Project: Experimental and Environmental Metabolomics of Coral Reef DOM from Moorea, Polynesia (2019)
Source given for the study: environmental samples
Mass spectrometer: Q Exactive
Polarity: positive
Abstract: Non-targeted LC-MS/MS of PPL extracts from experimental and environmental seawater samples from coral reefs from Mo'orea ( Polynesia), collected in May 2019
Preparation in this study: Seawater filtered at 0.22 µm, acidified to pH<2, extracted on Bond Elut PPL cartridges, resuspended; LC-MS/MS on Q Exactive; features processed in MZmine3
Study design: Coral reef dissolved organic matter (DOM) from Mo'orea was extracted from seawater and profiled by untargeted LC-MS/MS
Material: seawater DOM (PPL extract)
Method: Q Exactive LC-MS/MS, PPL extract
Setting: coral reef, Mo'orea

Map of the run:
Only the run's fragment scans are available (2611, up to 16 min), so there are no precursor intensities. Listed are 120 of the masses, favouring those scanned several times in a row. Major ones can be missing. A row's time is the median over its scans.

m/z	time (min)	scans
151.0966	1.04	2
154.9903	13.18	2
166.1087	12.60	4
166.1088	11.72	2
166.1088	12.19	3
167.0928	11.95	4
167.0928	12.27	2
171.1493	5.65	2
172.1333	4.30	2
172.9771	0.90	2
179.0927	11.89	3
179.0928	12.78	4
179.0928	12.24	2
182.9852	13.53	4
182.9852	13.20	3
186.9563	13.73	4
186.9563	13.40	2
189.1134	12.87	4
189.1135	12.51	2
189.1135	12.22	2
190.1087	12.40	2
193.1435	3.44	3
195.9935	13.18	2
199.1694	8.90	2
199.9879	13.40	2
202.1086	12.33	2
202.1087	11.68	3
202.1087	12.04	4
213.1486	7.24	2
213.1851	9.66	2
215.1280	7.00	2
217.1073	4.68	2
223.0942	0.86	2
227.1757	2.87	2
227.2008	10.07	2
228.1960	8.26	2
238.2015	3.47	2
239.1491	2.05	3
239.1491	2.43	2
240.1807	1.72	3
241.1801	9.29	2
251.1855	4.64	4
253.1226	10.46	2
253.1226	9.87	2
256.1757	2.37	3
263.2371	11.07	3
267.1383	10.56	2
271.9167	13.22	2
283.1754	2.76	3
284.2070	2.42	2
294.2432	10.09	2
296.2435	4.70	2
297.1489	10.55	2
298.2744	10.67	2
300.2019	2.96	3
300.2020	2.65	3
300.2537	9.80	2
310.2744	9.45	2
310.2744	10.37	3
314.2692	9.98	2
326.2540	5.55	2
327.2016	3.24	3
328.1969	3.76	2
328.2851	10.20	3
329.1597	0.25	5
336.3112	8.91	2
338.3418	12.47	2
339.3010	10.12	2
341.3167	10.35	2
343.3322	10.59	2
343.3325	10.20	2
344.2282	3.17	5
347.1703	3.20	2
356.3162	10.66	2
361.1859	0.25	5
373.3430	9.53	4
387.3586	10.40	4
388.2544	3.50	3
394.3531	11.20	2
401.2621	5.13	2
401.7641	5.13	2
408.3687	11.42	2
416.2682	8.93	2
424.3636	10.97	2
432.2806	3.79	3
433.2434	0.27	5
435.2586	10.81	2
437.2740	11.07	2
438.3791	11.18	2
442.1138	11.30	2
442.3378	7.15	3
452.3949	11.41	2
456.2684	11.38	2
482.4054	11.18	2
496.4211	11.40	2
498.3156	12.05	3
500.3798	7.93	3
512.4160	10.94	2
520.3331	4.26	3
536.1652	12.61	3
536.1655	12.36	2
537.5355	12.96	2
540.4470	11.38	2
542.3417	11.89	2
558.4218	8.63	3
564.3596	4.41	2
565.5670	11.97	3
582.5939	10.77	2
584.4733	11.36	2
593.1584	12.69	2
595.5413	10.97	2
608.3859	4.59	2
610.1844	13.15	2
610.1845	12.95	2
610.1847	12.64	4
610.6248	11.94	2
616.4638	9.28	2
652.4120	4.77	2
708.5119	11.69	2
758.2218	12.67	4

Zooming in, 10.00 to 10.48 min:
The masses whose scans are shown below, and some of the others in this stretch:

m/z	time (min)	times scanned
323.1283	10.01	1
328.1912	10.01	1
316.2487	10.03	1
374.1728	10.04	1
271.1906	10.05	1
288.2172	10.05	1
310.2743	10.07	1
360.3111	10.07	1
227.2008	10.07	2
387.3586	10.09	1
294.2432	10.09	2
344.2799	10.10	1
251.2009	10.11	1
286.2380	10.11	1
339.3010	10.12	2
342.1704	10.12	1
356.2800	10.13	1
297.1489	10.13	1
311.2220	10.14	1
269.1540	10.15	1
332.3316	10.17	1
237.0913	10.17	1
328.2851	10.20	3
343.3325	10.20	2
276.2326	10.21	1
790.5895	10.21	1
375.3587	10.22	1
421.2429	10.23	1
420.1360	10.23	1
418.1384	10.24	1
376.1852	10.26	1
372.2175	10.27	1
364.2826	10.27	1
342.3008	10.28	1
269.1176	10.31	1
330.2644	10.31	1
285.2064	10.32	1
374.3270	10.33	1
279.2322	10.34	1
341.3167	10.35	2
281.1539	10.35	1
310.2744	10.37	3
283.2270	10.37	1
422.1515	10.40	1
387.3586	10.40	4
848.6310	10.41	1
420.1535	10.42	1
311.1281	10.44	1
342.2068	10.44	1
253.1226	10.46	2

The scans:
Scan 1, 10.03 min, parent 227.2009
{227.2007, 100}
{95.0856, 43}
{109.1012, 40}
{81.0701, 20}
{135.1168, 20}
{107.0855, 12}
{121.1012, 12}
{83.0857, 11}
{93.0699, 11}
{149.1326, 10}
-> Likely formula C14H26O2 ([M+H]+, ion C14H27O2+). (p = 0.90).
Annotated peaks: m/z 227.2007 C14H27O2+ (precursor); m/z 149.1326 C11H17+; m/z 121.1012 C9H13+; m/z 109.1012 C8H13+; m/z 107.0855 C8H11+; m/z 95.0856 C7H11+; m/z 93.0699 C7H9+; m/z 83.0857 C6H11+; m/z 81.0701 C6H9+
Candidates for C14H26O2 [M+H]+, with the chance of each: 14% 14-hydroxytetradec-9-en-2-one, CC(=O)CCCCCCC=CCCCCO; 86% not listed

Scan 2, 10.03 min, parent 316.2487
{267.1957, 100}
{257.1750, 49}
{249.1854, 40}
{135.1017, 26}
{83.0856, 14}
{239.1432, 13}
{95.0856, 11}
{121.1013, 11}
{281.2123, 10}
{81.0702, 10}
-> The ion is C17H34NO4+. (p = 1.00).
Annotated peaks: m/z 281.2123 C17H29O3+; m/z 267.1957 C16H27O3+; m/z 257.1750 C14H25O4+; m/z 249.1854 C16H25O2+; m/z 135.1017 C6H15O3+; m/z 121.1013 C9H13+; m/z 95.0856 C7H11+; m/z 83.0856 C6H11+; m/z 81.0702 C6H9+

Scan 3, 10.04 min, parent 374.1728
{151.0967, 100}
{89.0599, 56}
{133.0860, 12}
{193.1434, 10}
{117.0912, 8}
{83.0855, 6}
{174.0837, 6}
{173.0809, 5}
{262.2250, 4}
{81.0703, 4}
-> Ranked ion formulas (unconfirmed): C17H29NO6P+, score 0.09. Fragments with one fitting formula: 173.0809 C8H13O4+, 151.0967 C6H15O4+, 133.0860 C6H13O3+, 117.0912 C6H13O2+, 89.0599 C4H9O2+, 83.0855 C6H11+. Possible markers: 89.0599 (polyethylene glycol unit).

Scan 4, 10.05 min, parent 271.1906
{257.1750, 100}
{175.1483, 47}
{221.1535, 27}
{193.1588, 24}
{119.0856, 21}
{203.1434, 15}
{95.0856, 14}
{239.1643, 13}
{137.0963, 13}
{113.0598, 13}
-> A weak lead: FA 14:2;O2 methyl ester, C15H26O4, [M+H]+. (p = 0.55).
Annotated peaks: m/z 257.1750 C14H25O4+; m/z 239.1643 C14H23O3+; m/z 221.1535 C14H21O2+; m/z 203.1434 C14H19O+; m/z 193.1588 C13H21O+; m/z 175.1483 C13H19+; m/z 137.0963 C9H13O+; m/z 119.0856 C9H11+; m/z 113.0598 C6H9O2+; m/z 95.0856 C7H11+

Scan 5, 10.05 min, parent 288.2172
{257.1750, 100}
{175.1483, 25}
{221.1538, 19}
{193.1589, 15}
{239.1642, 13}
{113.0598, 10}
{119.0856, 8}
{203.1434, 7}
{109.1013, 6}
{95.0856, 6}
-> Elutes with scan 4, and together they fit one molecule, C15H26O4, as [M+H]+ there and [M+NH4]+ here. That would make the ion C15H30NO4+.
Annotated peaks: m/z 257.1750 C14H25O4+; m/z 239.1642 C14H23O3+; m/z 221.1538 C14H21O2+; m/z 203.1434 C14H19O+; m/z 193.1589 C13H21O+; m/z 175.1483 C13H19+; m/z 119.0856 C9H11+; m/z 113.0598 C6H9O2+; m/z 109.1013 C8H13+; m/z 95.0856 C7H11+

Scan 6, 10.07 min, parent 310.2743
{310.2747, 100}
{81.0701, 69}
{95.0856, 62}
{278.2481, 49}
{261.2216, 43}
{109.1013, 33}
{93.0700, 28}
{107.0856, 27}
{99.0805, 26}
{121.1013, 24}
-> The ion is C19H36NO2+. (p = 0.99).
Annotated peaks: m/z 310.2747 C19H36NO2+ (precursor); m/z 278.2481 C18H32NO+; m/z 261.2216 C18H29O+; m/z 121.1013 C9H13+; m/z 109.1013 C8H13+; m/z 107.0856 C8H11+; m/z 99.0805 C6H11O+; m/z 95.0856 C7H11+; m/z 93.0700 C7H9+; m/z 81.0701 C6H9+

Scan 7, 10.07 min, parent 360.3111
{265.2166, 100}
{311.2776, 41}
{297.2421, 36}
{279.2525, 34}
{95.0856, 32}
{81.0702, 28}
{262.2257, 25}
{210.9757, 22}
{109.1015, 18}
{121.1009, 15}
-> Likely formula C20H38O4 ([M+NH4]+, ion C20H42NO4+). (p = 0.86).
Annotated peaks: m/z 297.2421 C18H33O3+; m/z 265.2166 C17H29O2+; m/z 121.1009 C9H13+; m/z 109.1015 C8H13+; m/z 95.0856 C7H11+; m/z 81.0702 C6H9+

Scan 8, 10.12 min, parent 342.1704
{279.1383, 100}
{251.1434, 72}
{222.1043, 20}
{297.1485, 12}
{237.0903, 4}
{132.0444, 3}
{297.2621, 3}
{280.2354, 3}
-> The ion is C20H24NO4+. (p = 0.97).
Annotated peaks: m/z 297.1485 C19H21O3+; m/z 279.1383 C19H19O2+; m/z 251.1434 C18H19O+; m/z 222.1043 C16H14O+•

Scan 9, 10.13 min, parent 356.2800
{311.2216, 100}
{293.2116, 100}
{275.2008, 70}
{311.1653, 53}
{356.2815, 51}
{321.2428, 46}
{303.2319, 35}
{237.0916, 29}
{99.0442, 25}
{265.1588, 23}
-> Likely formula C20H34O4 ([M+NH4]+, ion C20H38NO4+). (p = 0.90).
Annotated peaks: m/z 356.2815 C20H38NO4+ (precursor); m/z 321.2428 C20H33O3+; m/z 311.2216 C18H31O4+; m/z 303.2319 C20H31O2+; m/z 293.2116 C18H29O3+; m/z 275.2008 C18H27O2+; m/z 99.0442 C5H7O2+

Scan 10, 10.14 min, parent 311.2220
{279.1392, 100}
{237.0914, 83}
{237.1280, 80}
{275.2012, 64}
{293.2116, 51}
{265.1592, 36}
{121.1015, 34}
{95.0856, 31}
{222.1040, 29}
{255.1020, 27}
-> The ion is C18H31O4+.

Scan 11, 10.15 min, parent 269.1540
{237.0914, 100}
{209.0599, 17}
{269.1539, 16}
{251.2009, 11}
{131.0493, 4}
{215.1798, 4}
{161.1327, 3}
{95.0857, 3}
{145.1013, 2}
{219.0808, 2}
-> The ion is C18H21O2+. A better scan would help confirm this. Some main peaks are unassigned, so the spectrum may be mixed.

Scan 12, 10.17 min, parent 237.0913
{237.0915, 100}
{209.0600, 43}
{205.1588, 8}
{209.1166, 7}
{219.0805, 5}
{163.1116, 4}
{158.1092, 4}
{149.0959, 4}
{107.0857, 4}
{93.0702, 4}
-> Likely formula C16H12O2 ([M+H]+, ion C16H13O2+). (p = 0.74).
Annotated peaks: m/z 237.0915 C16H13O2+ (precursor); m/z 219.0805 C16H11O+; m/z 209.0600 C14H9O2+
Candidates for C16H12O2 [M+H]+, with the chance of each: 9% 2-Ethylanthraquinone, CCc1ccc2c(c1)C(=O)c1ccccc1C2=O; 5% 1-prop-2-enylxanthen-9-one, C=CCc1cccc2oc3ccccc3c(=O)c12; 86% not listed

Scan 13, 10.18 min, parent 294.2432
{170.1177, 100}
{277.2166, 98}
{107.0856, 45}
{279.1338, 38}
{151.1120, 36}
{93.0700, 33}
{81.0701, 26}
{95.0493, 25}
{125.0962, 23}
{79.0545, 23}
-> The ion is C18H32NO2+. (p = 0.98).
Annotated peaks: m/z 277.2166 C18H29O2+; m/z 170.1177 C9H16NO2+; m/z 151.1120 C10H15O+; m/z 125.0962 C8H13O+; m/z 107.0856 C8H11+; m/z 95.0493 C6H7O+; m/z 93.0700 C7H9+; m/z 81.0701 C6H9+; m/z 79.0545 C6H7+

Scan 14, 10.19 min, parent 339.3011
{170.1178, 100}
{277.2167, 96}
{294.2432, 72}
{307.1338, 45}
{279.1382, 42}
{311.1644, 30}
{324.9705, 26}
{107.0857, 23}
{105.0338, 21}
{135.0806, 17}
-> Tentative composition C20H39N2O2+. This ion alone may not settle the call. (p = 0.61).
Annotated peaks: m/z 294.2432 C18H32NO2+; m/z 170.1178 C9H16NO2+; m/z 135.0806 C9H11O+; m/z 107.0857 C8H11+; m/z 105.0338 C7H5O+

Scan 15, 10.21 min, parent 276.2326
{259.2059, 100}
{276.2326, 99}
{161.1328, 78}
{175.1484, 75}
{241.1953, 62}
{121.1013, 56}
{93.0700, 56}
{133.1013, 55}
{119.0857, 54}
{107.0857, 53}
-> The ion is C18H30NO+. (p = 0.98).
Annotated peaks: m/z 276.2326 C18H30NO+ (precursor); m/z 259.2059 C18H27O+; m/z 241.1953 C18H25+; m/z 175.1484 C13H19+; m/z 161.1328 C12H17+; m/z 133.1013 C10H13+; m/z 121.1013 C9H13+; m/z 119.0857 C9H11+; m/z 107.0857 C8H11+; m/z 93.0700 C7H9+

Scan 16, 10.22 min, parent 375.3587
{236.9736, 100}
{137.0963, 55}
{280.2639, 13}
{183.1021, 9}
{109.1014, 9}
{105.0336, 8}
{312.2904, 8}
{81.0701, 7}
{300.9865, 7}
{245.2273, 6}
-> Fragments with one fitting formula: 137.0963 C9H13O+, 109.1014 C8H13+, 81.0701 C6H9+.

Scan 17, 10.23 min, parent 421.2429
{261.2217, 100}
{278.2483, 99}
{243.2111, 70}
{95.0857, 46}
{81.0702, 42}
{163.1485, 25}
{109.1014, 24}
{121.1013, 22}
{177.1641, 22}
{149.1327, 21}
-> Fragments with one fitting formula: 163.1485 C12H19+, 149.1327 C11H17+, 121.1013 C9H13+, 109.1014 C8H13+, 95.0857 C7H11+, 81.0702 C6H9+.

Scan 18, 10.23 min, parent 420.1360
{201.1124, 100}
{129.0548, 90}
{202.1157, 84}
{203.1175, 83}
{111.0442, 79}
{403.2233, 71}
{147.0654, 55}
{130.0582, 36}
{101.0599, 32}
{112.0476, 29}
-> Fragments with one fitting formula: 147.0654 C6H11O4+, 129.0548 C6H9O3+, 111.0442 C6H7O2+, 101.0599 C5H9O2+.

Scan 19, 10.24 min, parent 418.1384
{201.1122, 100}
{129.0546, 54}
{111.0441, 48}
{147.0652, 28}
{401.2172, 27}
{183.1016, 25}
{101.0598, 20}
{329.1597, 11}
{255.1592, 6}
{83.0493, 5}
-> Fragments with one fitting formula: 147.0652 C6H11O4+, 129.0546 C6H9O3+, 111.0441 C6H7O2+, 101.0598 C5H9O2+.

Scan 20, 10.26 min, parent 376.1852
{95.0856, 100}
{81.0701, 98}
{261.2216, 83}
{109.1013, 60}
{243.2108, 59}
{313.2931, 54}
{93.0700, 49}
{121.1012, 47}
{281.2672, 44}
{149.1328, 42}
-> Fragments with one fitting formula: 149.1328 C11H17+, 121.1012 C9H13+, 109.1013 C8H13+, 95.0856 C7H11+, 93.0700 C7H9+, 81.0701 C6H9+.

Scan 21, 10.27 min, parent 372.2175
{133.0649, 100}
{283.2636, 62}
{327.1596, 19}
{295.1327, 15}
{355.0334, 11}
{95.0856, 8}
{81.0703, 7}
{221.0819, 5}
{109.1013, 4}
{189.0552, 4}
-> Tentative composition C22H30NO4+. (p = 0.64).
Annotated peaks: m/z 327.1596 C20H23O4+; m/z 295.1327 C19H19O3+; m/z 221.0819 C12H13O4+; m/z 133.0649 C9H9O+; m/z 109.1013 C8H13+; m/z 95.0856 C7H11+; m/z 81.0703 C6H9+

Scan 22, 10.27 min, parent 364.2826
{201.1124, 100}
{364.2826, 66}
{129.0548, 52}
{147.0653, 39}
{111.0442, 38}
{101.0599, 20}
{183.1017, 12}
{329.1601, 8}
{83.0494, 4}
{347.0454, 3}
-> Fragments with one fitting formula: 147.0653 C6H11O4+, 129.0548 C6H9O3+, 111.0442 C6H7O2+, 101.0599 C5H9O2+.

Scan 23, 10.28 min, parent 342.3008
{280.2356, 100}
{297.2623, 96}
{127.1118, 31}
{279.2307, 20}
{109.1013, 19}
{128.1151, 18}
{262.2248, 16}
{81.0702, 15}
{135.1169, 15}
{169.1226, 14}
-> Tentative composition C20H40NO3+. This ion alone may not settle the call. Some main peaks are unassigned, so the spectrum may be mixed.

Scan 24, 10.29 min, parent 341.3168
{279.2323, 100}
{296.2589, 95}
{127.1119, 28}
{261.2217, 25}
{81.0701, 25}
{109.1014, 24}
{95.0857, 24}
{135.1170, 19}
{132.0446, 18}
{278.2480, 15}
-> Tentative composition C20H41N2O2+. This ion alone may not settle the call. (p = 0.78).
Annotated peaks: m/z 296.2589 C18H34NO2+; m/z 278.2480 C18H32NO+; m/z 135.1170 C10H15+; m/z 127.1119 C8H15O+; m/z 109.1014 C8H13+; m/z 95.0857 C7H11+; m/z 81.0701 C6H9+

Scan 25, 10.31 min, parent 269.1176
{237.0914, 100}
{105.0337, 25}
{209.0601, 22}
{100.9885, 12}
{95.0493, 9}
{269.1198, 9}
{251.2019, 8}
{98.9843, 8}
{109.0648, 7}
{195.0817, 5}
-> Likely formula C17H16O3 ([M+H]+, ion C17H17O3+). (p = 0.90).
Annotated peaks: m/z 269.1198 C17H17O3+ (precursor); m/z 237.0914 C16H13O2+; m/z 209.0601 C14H9O2+; m/z 109.0648 C7H9O+; m/z 105.0337 C7H5O+; m/z 95.0493 C6H7O+

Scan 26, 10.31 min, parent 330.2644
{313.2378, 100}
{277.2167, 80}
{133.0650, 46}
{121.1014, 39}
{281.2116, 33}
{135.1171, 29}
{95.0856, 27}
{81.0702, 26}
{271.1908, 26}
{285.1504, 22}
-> The ion is C18H36NO4+. (p = 1.00).
Annotated peaks: m/z 313.2378 C18H33O4+; m/z 281.2116 C17H29O3+; m/z 277.2167 C18H29O2+; m/z 271.1908 C15H27O4+; m/z 135.1171 C10H15+; m/z 133.0650 C9H9O+; m/z 121.1014 C9H13+; m/z 95.0856 C7H11+; m/z 81.0702 C6H9+

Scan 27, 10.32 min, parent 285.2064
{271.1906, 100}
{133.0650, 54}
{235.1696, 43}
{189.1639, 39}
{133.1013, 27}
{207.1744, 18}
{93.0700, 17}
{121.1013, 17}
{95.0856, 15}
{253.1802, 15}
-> Likely formula C16H28O4 ([M+H]+, ion C16H29O4+). (p = 0.90).
Annotated peaks: m/z 271.1906 C15H27O4+; m/z 253.1802 C15H25O3+; m/z 235.1696 C15H23O2+; m/z 207.1744 C14H23O+; m/z 189.1639 C14H21+; m/z 133.1013 C10H13+; m/z 133.0650 C9H9O+; m/z 121.1013 C9H13+; m/z 95.0856 C7H11+; m/z 93.0700 C7H9+

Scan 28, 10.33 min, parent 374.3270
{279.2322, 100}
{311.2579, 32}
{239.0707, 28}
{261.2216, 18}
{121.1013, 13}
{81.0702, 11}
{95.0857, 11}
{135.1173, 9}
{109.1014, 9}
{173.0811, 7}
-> Likely formula C21H40O4 ([M+NH4]+, ion C21H44NO4+). (p = 0.71).
Annotated peaks: m/z 311.2579 C19H35O3+; m/z 279.2322 C18H31O2+; m/z 261.2216 C18H29O+; m/z 173.0811 C8H13O4+; m/z 135.1173 C10H15+; m/z 121.1013 C9H13+; m/z 109.1014 C8H13+; m/z 95.0857 C7H11+; m/z 81.0702 C6H9+

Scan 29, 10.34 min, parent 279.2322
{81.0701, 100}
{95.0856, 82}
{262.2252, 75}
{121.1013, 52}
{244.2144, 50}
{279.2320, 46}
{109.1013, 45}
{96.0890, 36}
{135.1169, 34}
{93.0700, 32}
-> The ion is C18H31O2+. (p = 1.00).
Annotated peaks: m/z 279.2320 C18H31O2+ (precursor); m/z 135.1169 C10H15+; m/z 121.1013 C9H13+; m/z 109.1013 C8H13+; m/z 95.0856 C7H11+; m/z 93.0700 C7H9+; m/z 81.0701 C6H9+

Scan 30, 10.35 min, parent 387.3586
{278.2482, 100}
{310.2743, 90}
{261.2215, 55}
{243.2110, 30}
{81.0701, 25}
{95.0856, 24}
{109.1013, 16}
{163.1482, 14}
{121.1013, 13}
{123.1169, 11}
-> Ranked ion formulas (unconfirmed): C22H47N2O3+, score 0.21. Fragments with one fitting formula: 163.1482 C12H19+, 123.1169 C9H15+, 121.1013 C9H13+, 109.1013 C8H13+, 95.0856 C7H11+, 81.0701 C6H9+.

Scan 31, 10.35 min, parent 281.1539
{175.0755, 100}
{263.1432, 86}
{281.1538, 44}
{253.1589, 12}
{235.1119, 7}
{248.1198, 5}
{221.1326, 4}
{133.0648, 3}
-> Likely formula C19H20O2 ([M+H]+, ion C19H21O2+). (p = 0.84).
Annotated peaks: m/z 281.1538 C19H21O2+ (precursor); m/z 263.1432 C19H19O+; m/z 253.1589 C18H21O+; m/z 235.1119 C17H15O+; m/z 221.1326 C17H17+; m/z 175.0755 C11H11O2+

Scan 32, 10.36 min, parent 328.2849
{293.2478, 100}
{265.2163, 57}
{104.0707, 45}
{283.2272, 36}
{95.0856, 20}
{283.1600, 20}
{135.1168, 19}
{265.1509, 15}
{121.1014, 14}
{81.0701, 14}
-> The ion is C19H38NO3+. (p = 1.00).
Annotated peaks: m/z 293.2478 C19H33O2+; m/z 283.2272 C17H31O3+; m/z 265.2163 C17H29O2+; m/z 135.1168 C10H15+; m/z 121.1014 C9H13+; m/z 95.0856 C7H11+; m/z 81.0701 C6H9+

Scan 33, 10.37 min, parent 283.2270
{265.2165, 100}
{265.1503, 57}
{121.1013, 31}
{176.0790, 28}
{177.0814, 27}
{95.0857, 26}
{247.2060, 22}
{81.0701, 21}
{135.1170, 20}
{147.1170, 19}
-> The ion is C17H31O3+. (p = 0.99).
Annotated peaks: m/z 265.2165 C17H29O2+; m/z 247.2060 C17H27O+; m/z 147.1170 C11H15+; m/z 135.1170 C10H15+; m/z 121.1013 C9H13+; m/z 95.0857 C7H11+; m/z 81.0701 C6H9+

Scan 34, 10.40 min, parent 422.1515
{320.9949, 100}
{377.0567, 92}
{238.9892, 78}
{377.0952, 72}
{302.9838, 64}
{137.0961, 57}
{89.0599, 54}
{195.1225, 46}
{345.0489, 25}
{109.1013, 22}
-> Fragments with one fitting formula: 137.0961 C9H13O+, 109.1013 C8H13+, 89.0599 C4H9O2+. Possible markers: 89.0599 (polyethylene glycol unit).

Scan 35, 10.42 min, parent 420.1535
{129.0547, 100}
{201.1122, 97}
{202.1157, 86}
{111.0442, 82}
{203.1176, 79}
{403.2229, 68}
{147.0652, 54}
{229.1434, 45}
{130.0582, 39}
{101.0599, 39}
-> Fragments with one fitting formula: 147.0652 C6H11O4+, 129.0547 C6H9O3+, 111.0442 C6H7O2+, 101.0599 C5H9O2+.

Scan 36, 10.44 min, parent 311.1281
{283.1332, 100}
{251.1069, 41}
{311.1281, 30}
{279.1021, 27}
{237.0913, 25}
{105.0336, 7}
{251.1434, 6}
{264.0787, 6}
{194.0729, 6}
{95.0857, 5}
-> The ion is C19H19O4+. (p = 1.00).
Annotated peaks: m/z 311.1281 C19H19O4+ (precursor); m/z 283.1332 C18H19O3+; m/z 279.1021 C18H15O3+; m/z 251.1069 C17H15O2+; m/z 237.0913 C16H13O2+; m/z 105.0336 C7H5O+; m/z 95.0857 C7H11+

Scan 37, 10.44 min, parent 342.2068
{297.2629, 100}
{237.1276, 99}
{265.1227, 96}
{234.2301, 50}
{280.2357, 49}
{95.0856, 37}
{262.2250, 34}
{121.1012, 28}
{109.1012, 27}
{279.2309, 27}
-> Tentative composition C21H28NO3+. A better scan would help confirm this. (p = 0.89).
Annotated peaks: m/z 265.1227 C18H17O2+; m/z 237.1276 C17H17O+; m/z 121.1012 C9H13+; m/z 109.1012 C8H13+; m/z 95.0856 C7H11+

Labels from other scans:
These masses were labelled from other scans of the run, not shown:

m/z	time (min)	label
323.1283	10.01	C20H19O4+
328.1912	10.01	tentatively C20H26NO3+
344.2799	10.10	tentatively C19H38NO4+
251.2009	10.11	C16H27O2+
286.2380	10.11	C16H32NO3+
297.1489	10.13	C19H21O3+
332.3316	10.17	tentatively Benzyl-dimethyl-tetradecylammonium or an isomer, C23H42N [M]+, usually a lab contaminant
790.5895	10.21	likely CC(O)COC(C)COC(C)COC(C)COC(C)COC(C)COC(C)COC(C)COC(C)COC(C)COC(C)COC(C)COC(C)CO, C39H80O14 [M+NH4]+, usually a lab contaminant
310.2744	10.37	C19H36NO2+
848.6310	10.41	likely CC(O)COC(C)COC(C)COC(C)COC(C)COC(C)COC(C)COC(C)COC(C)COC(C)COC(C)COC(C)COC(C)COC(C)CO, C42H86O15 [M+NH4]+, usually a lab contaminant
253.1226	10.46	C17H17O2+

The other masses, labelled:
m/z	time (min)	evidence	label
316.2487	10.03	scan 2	C17H34NO4+
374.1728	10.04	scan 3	no label
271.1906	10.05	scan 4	tentatively FA 14:2;O2 methyl ester, C15H26O4 [M+H]+
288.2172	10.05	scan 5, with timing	probably [M+NH4]+ of the molecule that gives 271.1906 (tentatively FA 14:2;O2 methyl ester)
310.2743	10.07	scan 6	C19H36NO2+
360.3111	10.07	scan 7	probably C20H38O4 [M+NH4]+
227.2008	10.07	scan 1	probably C14H26O2 [M+H]+
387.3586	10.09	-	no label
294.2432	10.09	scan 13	C18H32NO2+
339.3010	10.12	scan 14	tentatively C20H39N2O2+
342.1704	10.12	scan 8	C20H24NO4+
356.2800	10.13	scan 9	probably C20H34O4 [M+NH4]+
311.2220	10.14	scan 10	probably C18H31O4+
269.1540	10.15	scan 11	probably C18H21O2+ (the spectrum may be mixed)
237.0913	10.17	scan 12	probably C16H12O2 [M+H]+
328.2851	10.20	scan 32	C19H38NO3+
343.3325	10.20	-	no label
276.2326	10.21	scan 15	C18H30NO+
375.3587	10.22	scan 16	no label
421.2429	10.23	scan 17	no label
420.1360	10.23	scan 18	no label
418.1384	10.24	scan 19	no label
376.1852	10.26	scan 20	no label
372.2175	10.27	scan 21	tentatively C22H30NO4+
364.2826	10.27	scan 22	no label
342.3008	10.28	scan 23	tentatively C20H40NO3+ (the spectrum may be mixed)
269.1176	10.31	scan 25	probably C17H16O3 [M+H]+
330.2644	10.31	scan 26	C18H36NO4+
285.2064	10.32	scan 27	probably C16H28O4 [M+H]+
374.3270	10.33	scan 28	probably C21H40O4 [M+NH4]+
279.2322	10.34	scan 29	C18H31O2+
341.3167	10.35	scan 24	tentatively C20H41N2O2+
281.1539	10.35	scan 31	probably C19H20O2 [M+H]+
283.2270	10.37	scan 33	C17H31O3+
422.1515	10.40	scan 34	no label
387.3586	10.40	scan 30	no label
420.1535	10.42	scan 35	no label
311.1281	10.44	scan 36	C19H19O4+
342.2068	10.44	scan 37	tentatively C21H28NO3+

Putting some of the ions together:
- At 10.05 min, 2 masses probably come from one molecule, tentatively FA 14:2;O2 methyl ester (C15H26O4): 271.1906 [M+H]+ and 288.2172 [M+NH4]+.